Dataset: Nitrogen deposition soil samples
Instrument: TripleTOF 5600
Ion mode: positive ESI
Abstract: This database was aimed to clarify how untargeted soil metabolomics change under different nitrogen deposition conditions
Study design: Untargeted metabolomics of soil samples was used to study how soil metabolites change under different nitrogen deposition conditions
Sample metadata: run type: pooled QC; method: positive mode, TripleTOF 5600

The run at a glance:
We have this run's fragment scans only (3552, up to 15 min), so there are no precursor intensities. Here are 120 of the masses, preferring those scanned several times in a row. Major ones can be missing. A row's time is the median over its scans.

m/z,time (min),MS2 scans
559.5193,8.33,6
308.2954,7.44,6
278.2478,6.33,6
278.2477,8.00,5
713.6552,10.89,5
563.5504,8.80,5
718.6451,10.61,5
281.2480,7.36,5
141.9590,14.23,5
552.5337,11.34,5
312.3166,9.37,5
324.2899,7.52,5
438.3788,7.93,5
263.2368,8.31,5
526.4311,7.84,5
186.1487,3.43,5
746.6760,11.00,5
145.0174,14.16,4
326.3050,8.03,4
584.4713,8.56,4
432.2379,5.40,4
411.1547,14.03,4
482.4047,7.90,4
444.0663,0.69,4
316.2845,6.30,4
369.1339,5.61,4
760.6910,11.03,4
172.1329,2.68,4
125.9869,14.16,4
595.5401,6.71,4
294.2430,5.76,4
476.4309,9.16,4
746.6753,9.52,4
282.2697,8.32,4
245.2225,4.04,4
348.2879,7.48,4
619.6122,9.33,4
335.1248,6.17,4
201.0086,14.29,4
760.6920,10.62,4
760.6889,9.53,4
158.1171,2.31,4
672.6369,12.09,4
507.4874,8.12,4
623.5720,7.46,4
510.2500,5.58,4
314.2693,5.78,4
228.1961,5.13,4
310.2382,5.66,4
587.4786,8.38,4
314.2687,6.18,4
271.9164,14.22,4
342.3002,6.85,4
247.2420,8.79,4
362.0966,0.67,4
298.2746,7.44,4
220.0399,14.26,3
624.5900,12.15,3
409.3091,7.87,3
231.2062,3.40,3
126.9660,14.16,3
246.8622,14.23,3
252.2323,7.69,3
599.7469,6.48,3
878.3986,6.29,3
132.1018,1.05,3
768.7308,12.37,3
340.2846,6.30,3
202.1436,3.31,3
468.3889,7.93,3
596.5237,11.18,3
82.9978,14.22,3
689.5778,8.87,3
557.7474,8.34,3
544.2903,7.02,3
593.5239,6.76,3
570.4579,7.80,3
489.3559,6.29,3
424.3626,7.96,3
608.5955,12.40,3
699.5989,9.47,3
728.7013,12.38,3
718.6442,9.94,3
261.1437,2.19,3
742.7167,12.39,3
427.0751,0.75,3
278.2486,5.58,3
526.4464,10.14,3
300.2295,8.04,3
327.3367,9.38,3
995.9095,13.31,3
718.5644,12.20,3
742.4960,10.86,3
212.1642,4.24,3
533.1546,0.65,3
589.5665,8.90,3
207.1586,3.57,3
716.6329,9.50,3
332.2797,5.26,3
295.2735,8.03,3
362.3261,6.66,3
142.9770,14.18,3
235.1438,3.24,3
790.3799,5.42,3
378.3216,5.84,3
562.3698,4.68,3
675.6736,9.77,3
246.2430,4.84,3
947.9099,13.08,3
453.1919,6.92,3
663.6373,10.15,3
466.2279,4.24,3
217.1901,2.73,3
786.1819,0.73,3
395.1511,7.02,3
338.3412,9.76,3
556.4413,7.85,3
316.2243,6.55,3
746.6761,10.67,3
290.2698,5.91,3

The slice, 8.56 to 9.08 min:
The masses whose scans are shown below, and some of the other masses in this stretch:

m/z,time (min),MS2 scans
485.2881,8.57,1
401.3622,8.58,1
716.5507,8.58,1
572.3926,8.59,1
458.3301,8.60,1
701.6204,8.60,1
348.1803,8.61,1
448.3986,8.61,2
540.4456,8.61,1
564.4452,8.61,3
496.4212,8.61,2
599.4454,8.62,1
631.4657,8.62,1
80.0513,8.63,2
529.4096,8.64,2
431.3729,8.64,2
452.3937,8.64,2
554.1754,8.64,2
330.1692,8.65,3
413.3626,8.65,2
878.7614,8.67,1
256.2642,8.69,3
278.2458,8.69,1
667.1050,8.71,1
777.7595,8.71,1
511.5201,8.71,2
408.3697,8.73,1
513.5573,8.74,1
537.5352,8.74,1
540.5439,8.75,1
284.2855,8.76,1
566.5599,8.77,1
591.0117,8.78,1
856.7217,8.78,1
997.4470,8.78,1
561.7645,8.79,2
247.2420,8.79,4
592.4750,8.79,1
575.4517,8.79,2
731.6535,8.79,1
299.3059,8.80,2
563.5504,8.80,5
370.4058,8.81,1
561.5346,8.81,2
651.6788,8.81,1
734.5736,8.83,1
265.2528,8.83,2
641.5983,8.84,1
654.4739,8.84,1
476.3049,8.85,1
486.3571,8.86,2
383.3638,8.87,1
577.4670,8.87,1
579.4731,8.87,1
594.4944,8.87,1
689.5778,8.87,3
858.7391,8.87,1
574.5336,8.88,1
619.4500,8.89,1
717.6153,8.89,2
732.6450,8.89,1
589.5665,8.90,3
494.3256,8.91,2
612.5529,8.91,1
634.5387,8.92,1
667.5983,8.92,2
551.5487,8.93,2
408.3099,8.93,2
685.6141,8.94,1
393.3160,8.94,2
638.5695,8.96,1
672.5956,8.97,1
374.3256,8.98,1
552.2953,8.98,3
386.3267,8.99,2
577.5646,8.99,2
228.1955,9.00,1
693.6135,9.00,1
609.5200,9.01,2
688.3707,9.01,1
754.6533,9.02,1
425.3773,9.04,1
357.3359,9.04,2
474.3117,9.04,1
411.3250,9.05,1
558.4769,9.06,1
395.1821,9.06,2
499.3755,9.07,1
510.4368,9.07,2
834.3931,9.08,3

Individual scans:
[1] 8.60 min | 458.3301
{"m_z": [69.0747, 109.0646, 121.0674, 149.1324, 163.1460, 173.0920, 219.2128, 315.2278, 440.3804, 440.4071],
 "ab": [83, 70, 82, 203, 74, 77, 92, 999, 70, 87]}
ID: Tentative composition C28H44NO4+. This scan alone may not settle the call. Much of the strong signal is not assigned to this ion.

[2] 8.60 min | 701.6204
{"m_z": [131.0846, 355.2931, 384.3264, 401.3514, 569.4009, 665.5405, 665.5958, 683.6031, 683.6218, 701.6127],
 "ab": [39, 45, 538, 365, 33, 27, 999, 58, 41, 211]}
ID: Mass differences fit 2 H2O to 665.5958. Assigned ions: 683.6031 C44H79N2O3+, 665.5958 C44H77N2O2+, 401.3514 C26H45N2O+, 384.3264 C26H42NO+. Tentatively CCCCCCC(O)CCCCCCCCCCC(=O)NCc1cccc(CNC(=O)CCCCCCCCCCC(O)CCCCCC)c1 or a related isomer (C44H80N2O4, [M+H]+). Confidence 0.55. Likely class: Fatty Acyls.

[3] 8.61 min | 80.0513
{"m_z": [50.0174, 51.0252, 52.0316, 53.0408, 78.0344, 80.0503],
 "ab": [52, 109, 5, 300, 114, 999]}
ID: Mass differences fit HCN to 53.0408. Composition C5H6N+; not identified further.

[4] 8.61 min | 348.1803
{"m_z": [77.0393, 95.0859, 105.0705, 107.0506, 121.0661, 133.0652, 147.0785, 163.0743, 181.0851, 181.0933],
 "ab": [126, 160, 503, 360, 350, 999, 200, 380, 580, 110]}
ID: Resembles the [M+H]+ spectrum of a known compound (CC(NCCc1ccc(OCC(=O)O)cc1)C(O)c1ccc(O)cc1, m/z 346.1649); the precursor differs by +H2. Likely C19H25NO5, observed as [M+H]+. The link is tentative.

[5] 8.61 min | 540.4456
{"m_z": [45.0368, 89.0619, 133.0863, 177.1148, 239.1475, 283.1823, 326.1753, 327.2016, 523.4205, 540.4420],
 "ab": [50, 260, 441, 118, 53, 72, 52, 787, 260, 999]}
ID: Mass differences fit NH3 to 523.4205. Fragments: 523.4205 C28H59O8+, 327.2016 C14H31O8+, 239.1475 C10H23O6+. Ion C28H62NO8+, likely [M+NH4]+ of C28H58O8; structure open. Confidence 0.85.
Candidates for C28H58O8 [M+NH4]+, with the chance of each: 0.26 CCCCCCCCCCCCCCOCCOCCOCCOCCOCCOCCOCCO; 0.06 CCCCCCCCCCCCC(C)OCCOCCOCCOCCOCCOCCOCCO (in silico); 0.68 something else

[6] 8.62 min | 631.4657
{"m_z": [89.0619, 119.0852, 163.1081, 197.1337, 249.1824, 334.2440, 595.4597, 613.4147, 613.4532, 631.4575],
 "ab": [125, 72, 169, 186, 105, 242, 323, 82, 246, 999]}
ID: Mass differences fit H2O to 613.4532. Tentative formulas, best first: C32H63N4O8+ 0.13. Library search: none.

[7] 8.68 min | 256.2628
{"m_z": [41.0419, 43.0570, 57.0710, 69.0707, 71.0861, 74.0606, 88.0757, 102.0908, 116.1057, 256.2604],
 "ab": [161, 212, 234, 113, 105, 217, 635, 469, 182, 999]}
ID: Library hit: Palmitamide; C16H33NO; [M+H]+; C(CCCCCCCCCCCCCC)C(N)=O. Branching and double-bond position are not determined by this spectrum.

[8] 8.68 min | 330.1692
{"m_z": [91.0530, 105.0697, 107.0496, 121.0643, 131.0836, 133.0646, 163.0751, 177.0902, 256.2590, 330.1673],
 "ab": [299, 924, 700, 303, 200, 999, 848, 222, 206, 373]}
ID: Fragments: 133.0646 C9H9O+, 105.0697 C8H9+. Tentatively c1cc(OCC2CO2)ccc1Cc1ccc(OCC2CO2)cc1 or a related isomer (C19H20O4, [M+NH4]+). Confidence 0.55. Likely class: Benzene and substituted derivatives.
Candidates for C19H20O4 [M+NH4]+, with the chance of each: 0.30 c1cc(OCC2CO2)ccc1Cc1ccc(OCC2CO2)cc1; 0.12 c1ccc(OCC2CO2)c(Cc2ccccc2OCC2CO2)c1; 0.07 c1ccc(OCC2CO2)c(Cc2ccc(OCC3CO3)cc2)c1; 0.51 something else

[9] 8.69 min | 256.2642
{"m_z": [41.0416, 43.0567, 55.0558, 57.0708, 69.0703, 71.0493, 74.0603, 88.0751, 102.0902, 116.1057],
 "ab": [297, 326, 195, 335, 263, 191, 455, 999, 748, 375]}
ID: Tentative formulas, best first: C16H34NO+ 0.66. If right, neutral C16H33NO, [M+H]+. Under C16H34NO+: fragments: 102.0902 C5H12NO+, 88.0751 C4H10NO+. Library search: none.

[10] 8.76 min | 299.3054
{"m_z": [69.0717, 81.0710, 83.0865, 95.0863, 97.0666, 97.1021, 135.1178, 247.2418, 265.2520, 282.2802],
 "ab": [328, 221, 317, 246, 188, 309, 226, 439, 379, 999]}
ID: Fragments: 282.2802 C18H36NO+, 97.1021 C7H13+, 95.0863 C7H11+, 83.0865 C6H11+. Ion C18H39N2O+, likely [M+H]+ of C18H38N2O; structure open. Confidence 0.91. Likely class: Fatty Acyls.

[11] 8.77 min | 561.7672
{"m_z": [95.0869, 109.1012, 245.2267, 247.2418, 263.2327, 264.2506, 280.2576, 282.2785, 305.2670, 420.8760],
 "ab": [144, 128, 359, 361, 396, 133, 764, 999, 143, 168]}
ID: By mass alone: 109.1012 C8H13+, 95.0869 C7H11+. Formula: undetermined. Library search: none.

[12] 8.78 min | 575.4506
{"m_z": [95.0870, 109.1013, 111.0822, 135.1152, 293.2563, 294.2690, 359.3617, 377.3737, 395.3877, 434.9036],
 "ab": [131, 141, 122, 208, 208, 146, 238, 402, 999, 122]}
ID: Mass differences fit C6H12O6 to 395.3877. Tentative composition C32H63O8+. This scan alone may not settle the call.

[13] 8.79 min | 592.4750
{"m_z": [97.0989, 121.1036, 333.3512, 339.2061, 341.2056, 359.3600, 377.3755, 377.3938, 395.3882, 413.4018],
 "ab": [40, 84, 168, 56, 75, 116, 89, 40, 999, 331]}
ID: Composition C32H66NO8+; not identified further. This scan alone may not settle the call. Confidence 0.97.

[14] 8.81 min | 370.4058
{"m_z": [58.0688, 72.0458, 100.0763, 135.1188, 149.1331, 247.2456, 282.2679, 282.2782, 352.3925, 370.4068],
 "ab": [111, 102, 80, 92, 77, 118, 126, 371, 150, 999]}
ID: By mass alone: 149.1331 C11H17+, 72.0458 C3H6NO+. Formula: undetermined. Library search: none.

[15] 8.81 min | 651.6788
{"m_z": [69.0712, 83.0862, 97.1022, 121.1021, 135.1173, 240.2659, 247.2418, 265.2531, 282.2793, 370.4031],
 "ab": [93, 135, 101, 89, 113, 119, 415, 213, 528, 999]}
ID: By mass alone: 135.1173 C10H15+, 121.1021 C9H13+, 97.1022 C7H13+, 83.0862 C6H11+, 69.0712 C5H9+. Tentative formulas, best first: C42H87N2O2+ 0.12. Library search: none.

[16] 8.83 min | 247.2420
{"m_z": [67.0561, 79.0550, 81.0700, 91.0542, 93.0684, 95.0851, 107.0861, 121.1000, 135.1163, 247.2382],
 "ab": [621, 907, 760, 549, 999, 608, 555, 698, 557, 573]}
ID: By mass alone: 107.0861 C8H11+, 81.0700 C6H9+, 79.0550 C6H7+. Formula: undetermined. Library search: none.

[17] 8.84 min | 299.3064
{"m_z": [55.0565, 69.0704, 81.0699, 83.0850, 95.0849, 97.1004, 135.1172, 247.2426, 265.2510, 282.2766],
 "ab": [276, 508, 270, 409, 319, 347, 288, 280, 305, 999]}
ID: Ion C18H39N2O+, likely [M+H]+ of C18H38N2O; structure open. Confidence 0.92. Likely class: Fatty Acyls.

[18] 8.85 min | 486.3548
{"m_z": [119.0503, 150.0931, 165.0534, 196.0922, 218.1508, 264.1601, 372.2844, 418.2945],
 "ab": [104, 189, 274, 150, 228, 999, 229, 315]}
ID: Mass differences fit C5H8 to 418.2945. Likely Melearoride A, CCCCCC1CCC(C)CCCCC(=O)N(C)C(Cc2ccc(OCC=C(C)C)cc2)C(=O)O1 (C30H47NO4, [M+H]+). Confidence 0.73.
Candidates for C30H47NO4 [M+H]+, with the chance of each: 0.73 Melearoride A, CCCCCC1CCC(C)CCCCC(=O)N(C)C(Cc2ccc(OCC=C(C)C)cc2)C(=O)O1; 0.27 something else

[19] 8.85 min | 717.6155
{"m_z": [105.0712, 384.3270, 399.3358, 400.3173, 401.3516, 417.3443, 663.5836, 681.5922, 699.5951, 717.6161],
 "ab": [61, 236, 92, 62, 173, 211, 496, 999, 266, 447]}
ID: Mass differences fit 2 H2O to 681.5922, 3 H2O to 663.5836. Peaks explained: 681.5922 C44H77N2O3+, 663.5836 C44H75N2O2+, 401.3516 C26H45N2O+, 384.3270 C26H42NO+. Ion C44H81N2O5+, likely [M+H]+ of C44H80N2O5; structure open. Confidence 0.73.

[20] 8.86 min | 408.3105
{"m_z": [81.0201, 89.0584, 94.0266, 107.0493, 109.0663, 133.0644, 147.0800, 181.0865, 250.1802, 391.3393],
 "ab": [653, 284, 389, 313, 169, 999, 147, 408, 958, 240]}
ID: Tentative composition C24H42NO4+. This scan alone may not settle the call. Confidence 0.70.

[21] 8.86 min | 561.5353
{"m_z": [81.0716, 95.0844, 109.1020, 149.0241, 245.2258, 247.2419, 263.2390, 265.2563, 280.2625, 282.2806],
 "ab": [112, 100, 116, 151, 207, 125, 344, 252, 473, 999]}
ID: Tentative composition C34H70N2NaO2+. This ion alone may not settle the call. Confidence 0.63.

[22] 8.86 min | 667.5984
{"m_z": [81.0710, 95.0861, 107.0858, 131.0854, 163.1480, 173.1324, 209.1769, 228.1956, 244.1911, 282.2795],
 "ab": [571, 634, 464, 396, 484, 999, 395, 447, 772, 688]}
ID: By mass alone: 107.0858 C8H11+, 95.0861 C7H11+, 81.0710 C6H9+. Tentative formulas, best first: C40H79N2O5+ 0.35. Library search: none.

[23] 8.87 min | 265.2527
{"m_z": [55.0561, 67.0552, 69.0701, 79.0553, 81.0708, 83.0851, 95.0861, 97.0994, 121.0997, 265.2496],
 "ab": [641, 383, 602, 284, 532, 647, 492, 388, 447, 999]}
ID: By mass alone: 95.0861 C7H11+, 83.0851 C6H11+, 81.0708 C6H9+, 69.0701 C5H9+, 67.0552 C5H7+. Formula: undetermined. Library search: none.

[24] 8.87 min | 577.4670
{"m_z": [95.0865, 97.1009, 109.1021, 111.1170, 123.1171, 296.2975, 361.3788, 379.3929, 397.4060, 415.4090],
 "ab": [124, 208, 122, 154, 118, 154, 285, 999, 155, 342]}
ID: Mass differences fit C6H12O6 to 397.4060. [M+H]+ of C32H64O8; probably CC(O)CCCCCCCCCCCCCCCCCCCCCC(O)CCOC1OC(CO)C(O)C(O)C1O or a near isomer. Confidence 0.89. Likely class: Fatty Acyls.
Candidates for C32H64O8 [M+H]+, with the chance of each: 0.42 CC(O)CCCCCCCCCCCCCCCCCCCCCC(O)CCOC1OC(CO)C(O)C(O)C1O; 0.58 something else

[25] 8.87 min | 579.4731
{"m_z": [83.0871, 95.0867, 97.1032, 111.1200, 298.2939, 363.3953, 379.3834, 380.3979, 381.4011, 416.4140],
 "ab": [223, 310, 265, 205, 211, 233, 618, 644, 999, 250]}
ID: Composition C32H65O8+; not identified further. The selected precursor is its M+2 isotope peak.

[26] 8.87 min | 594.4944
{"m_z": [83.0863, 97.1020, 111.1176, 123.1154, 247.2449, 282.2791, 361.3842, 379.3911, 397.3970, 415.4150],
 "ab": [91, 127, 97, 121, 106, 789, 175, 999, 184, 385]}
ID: Appears at about the same time as scan 24, and together they fit one molecule, C32H64O8, as [M+H]+ there and [M+NH4]+ here. That would make the ion C32H68NO8+.

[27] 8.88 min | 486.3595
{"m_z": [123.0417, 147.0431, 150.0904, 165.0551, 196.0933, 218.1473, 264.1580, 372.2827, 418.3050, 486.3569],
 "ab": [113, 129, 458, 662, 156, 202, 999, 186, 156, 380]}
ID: [M+H]+ of C30H47NO4; best candidate, uncertain: Melearoride A, CCCCCC1CCC(C)CCCCC(=O)N(C)C(Cc2ccc(OCC=C(C)C)cc2)C(=O)O1. This scan alone may not settle the call. Confidence 0.69.
Candidates for C30H47NO4 [M+H]+, with the chance of each: 0.69 Melearoride A, CCCCCC1CCC(C)CCCCC(=O)N(C)C(Cc2ccc(OCC=C(C)C)cc2)C(=O)O1; 0.31 something else

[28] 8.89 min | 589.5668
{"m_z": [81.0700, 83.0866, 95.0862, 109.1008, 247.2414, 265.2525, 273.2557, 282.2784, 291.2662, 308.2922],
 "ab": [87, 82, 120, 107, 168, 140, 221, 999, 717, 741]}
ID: Fragment formulas: 308.2922 C20H38NO+, 282.2784 C18H36NO+. Tentative composition C38H73N2O2+. Confidence 0.71.

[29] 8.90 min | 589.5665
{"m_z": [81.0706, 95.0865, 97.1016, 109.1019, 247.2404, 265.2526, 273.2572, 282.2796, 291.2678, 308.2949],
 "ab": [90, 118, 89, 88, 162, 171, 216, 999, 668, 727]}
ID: Assigned product ions: 308.2949 C20H38NO+, 291.2678 C20H35O+, 282.2796 C18H36NO+. Tentative composition C38H73N2O2+. Confidence 0.71.

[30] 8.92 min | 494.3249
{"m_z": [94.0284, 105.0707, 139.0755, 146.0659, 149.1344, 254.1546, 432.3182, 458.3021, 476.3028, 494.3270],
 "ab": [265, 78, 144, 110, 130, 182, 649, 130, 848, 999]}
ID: Mass differences fit 2 H2O to 458.3021. By mass alone: 105.0707 C8H9+. Formula: undetermined. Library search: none.

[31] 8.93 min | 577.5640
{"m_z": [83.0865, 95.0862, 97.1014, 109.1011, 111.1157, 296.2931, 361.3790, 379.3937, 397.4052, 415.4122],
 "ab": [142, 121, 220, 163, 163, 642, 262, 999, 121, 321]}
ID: By mass alone: 111.1157 C8H15+, 97.1014 C7H13+, 95.0862 C7H11+, 83.0865 C6H11+. Formula: undetermined. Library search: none.

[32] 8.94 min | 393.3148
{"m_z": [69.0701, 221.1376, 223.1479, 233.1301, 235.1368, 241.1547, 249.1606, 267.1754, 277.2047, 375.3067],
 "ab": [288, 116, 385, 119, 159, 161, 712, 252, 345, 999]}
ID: Mass differences fit H2O to 375.3067. Fragment formulas: 375.3067 C28H39+, 267.1754 C19H23O+, 223.1479 C17H19+, 69.0701 C5H9+. Tentative composition C28H41O+. Confidence 0.81.
Candidates, with the chance of each: 0.14 Citreoanthrasteroide B, Cc1c2c(cc3c1CC(O)CC3)C1CCC(C(C)C=CC(C)C(C)C)C1(C)C=C2 as [M+H]+; 0.05 Cc1c2c(cc3c1C(O)CC1(C)C3CCC1C(C)C=CC(C)C(C)C)CCC(O)C2 as [M+H-H2O]+; 0.81 something else

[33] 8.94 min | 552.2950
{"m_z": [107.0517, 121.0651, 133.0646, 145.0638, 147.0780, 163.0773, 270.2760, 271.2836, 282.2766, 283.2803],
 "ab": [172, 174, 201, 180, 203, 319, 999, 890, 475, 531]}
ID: Formula: undetermined. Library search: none.

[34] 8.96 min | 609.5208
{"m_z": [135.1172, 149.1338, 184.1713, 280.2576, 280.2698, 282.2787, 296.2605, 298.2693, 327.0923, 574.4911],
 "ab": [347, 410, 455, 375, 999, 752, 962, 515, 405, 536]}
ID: By mass alone: 149.1338 C11H17+, 135.1172 C10H15+. Formula: undetermined. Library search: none.

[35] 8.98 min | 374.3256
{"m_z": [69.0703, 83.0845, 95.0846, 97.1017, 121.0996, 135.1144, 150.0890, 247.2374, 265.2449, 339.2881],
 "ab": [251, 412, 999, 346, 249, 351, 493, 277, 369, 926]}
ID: Composition C21H44NO4+; not identified further. Confidence 0.96.

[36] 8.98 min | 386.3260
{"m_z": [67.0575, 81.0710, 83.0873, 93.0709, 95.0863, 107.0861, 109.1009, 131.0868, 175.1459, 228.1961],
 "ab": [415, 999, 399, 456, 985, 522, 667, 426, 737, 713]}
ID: Tentative composition C22H44NO4+. Confidence 0.81.

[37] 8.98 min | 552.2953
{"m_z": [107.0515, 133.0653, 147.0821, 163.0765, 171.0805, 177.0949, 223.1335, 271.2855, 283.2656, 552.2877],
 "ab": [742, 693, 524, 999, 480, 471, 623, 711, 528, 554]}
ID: Formula: undetermined. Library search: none.

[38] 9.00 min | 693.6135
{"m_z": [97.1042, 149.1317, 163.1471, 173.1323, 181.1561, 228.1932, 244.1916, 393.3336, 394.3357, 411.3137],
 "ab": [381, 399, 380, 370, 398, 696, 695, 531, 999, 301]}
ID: Formula: undetermined. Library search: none.

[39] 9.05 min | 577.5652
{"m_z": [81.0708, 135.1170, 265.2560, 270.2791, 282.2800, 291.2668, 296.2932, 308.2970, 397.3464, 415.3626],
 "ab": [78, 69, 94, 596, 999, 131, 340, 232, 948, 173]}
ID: By mass alone: 135.1170 C10H15+, 81.0708 C6H9+. Formula: undetermined. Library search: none.

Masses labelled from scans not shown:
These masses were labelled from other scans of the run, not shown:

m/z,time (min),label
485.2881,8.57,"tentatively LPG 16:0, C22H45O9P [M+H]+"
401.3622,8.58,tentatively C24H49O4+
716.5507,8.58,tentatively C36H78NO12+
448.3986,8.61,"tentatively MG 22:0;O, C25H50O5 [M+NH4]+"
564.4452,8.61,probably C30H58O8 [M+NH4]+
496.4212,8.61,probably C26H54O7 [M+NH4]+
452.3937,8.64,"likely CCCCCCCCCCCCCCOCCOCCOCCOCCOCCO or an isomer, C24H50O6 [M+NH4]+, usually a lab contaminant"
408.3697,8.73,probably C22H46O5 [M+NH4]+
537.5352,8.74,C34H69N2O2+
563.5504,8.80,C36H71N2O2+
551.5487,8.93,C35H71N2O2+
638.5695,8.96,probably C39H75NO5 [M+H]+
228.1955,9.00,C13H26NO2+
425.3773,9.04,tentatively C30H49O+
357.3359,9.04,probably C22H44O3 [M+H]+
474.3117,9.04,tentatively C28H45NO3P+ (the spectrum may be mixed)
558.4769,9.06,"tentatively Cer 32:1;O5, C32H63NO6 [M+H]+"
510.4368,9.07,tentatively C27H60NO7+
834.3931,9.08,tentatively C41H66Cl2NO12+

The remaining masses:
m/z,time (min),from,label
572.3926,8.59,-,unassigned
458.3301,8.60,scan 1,tentatively C28H44NO4+ (the spectrum may be mixed)
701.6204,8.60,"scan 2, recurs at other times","tentatively CCCCCCC(O)CCCCCCCCCCC(=O)NCc1cccc(CNC(=O)CCCCCCCCCCC(O)CCCCCC)c1 or an isomer, C44H80N2O4 [M+H]+, usually a lab contaminant (perhaps background, or a peak's tail)"
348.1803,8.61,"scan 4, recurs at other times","probably C19H25NO5 [M+H]+ (perhaps background, or a peak's tail)"
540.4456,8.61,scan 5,probably C28H58O8 [M+NH4]+
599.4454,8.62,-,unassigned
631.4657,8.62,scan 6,unassigned
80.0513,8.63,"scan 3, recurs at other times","probably C5H6N+ (perhaps background, or a peak's tail)"
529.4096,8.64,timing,probably [M+H-H2O]+ of the molecule that gives 564.4452 (C30H58O8)
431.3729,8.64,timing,probably [M+H]+ of the molecule that gives 448.3986 (tentatively MG 22:0;O)
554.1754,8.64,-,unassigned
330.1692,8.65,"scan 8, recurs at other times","tentatively c1cc(OCC2CO2)ccc1Cc1ccc(OCC2CO2)cc1 or an isomer, C19H20O4 [M+NH4]+, usually a lab contaminant (perhaps background, or a peak's tail)"
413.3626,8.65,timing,probably [M+H-H2O]+ of the molecule that gives 448.3986 (tentatively MG 22:0;O)
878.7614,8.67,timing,probably [2M+NH4]+ of the molecule that gives 448.3986 (tentatively MG 22:0;O)
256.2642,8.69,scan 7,"putatively Palmitamide or an isomer, C16H33NO [M+H]+, usually a lab contaminant"
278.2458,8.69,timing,"probably [M+Na]+ of the molecule that gives 256.2642 (putatively Palmitamide or an isomer), usually a lab contaminant"
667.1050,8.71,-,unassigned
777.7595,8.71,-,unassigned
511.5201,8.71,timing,"probably [2M+H]+ of the molecule that gives 256.2642 (putatively Palmitamide or an isomer), usually a lab contaminant"
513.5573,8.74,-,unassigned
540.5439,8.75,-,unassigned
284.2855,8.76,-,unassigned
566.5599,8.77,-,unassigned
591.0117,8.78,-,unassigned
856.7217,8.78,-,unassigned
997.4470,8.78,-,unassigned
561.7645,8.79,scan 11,unassigned
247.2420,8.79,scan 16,unassigned
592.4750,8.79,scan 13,probably C32H66NO8+
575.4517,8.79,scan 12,tentatively C32H63O8+
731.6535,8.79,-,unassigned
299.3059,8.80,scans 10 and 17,probably C18H38N2O [M+H]+
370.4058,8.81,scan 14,unassigned
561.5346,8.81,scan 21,tentatively C34H70N2NaO2+
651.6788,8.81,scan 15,unassigned
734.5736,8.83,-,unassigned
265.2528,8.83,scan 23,unassigned
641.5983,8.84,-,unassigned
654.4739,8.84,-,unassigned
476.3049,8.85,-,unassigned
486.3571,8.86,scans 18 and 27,"likely Melearoride A, C30H47NO4 [M+H]+"
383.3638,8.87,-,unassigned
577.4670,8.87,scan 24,"likely CC(O)CCCCCCCCCCCCCCCCCCCCCC(O)CCOC1OC(CO)C(O)C(O)C1O or an isomer, C32H64O8 [M+H]+"
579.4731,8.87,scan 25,perhaps an isotope peak of C32H65O8+
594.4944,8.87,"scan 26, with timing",probably [M+NH4]+ of the molecule that gives 577.4670 (C32H64O8)
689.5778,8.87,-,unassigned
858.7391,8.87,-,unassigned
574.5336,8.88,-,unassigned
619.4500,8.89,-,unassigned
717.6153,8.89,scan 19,probably C44H80N2O5 [M+H]+
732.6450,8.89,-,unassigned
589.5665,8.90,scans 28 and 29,tentatively C38H73N2O2+
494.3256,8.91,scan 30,unassigned
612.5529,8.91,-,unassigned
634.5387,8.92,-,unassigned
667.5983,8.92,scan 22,unassigned
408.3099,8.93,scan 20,tentatively C24H42NO4+
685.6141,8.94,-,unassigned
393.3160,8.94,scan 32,tentatively C28H41O+
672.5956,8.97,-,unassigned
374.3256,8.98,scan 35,C21H44NO4+
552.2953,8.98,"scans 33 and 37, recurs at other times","unassigned (perhaps background, or a peak's tail)"
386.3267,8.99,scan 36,tentatively C22H44NO4+
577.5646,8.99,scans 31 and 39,unassigned
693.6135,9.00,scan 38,unassigned
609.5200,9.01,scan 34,unassigned
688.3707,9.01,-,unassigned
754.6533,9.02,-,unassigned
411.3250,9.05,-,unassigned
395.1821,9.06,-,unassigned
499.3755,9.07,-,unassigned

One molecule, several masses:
- At 8.61 min, 4 masses probably come from one molecule, tentatively MG 22:0;O (C25H50O5): 448.3986 [M+NH4]+, 431.3729 [M+H]+, 413.3626 [M+H-H2O]+ and 878.7614 [2M+NH4]+.
- At 8.61 min, 2 masses probably come from one molecule, C30H58O8: 564.4452 [M+NH4]+ and 529.4096 [M+H-H2O]+.
- At 8.69 min, 3 masses probably come from one molecule, putatively Palmitamide or an isomer (C16H33NO), usually a lab contaminant: 256.2642 [M+H]+, 278.2458 [M+Na]+ and 511.5201 [2M+H]+.
- At 8.87 min, 2 masses probably come from one molecule, likely CC(O)CCCCCCCCCCCCCCCCCCCCCC(O)CCOC1OC(CO)C(O)C(O)C1O or an isomer (C32H64O8): 577.4670 [M+H]+ and 594.4944 [M+NH4]+.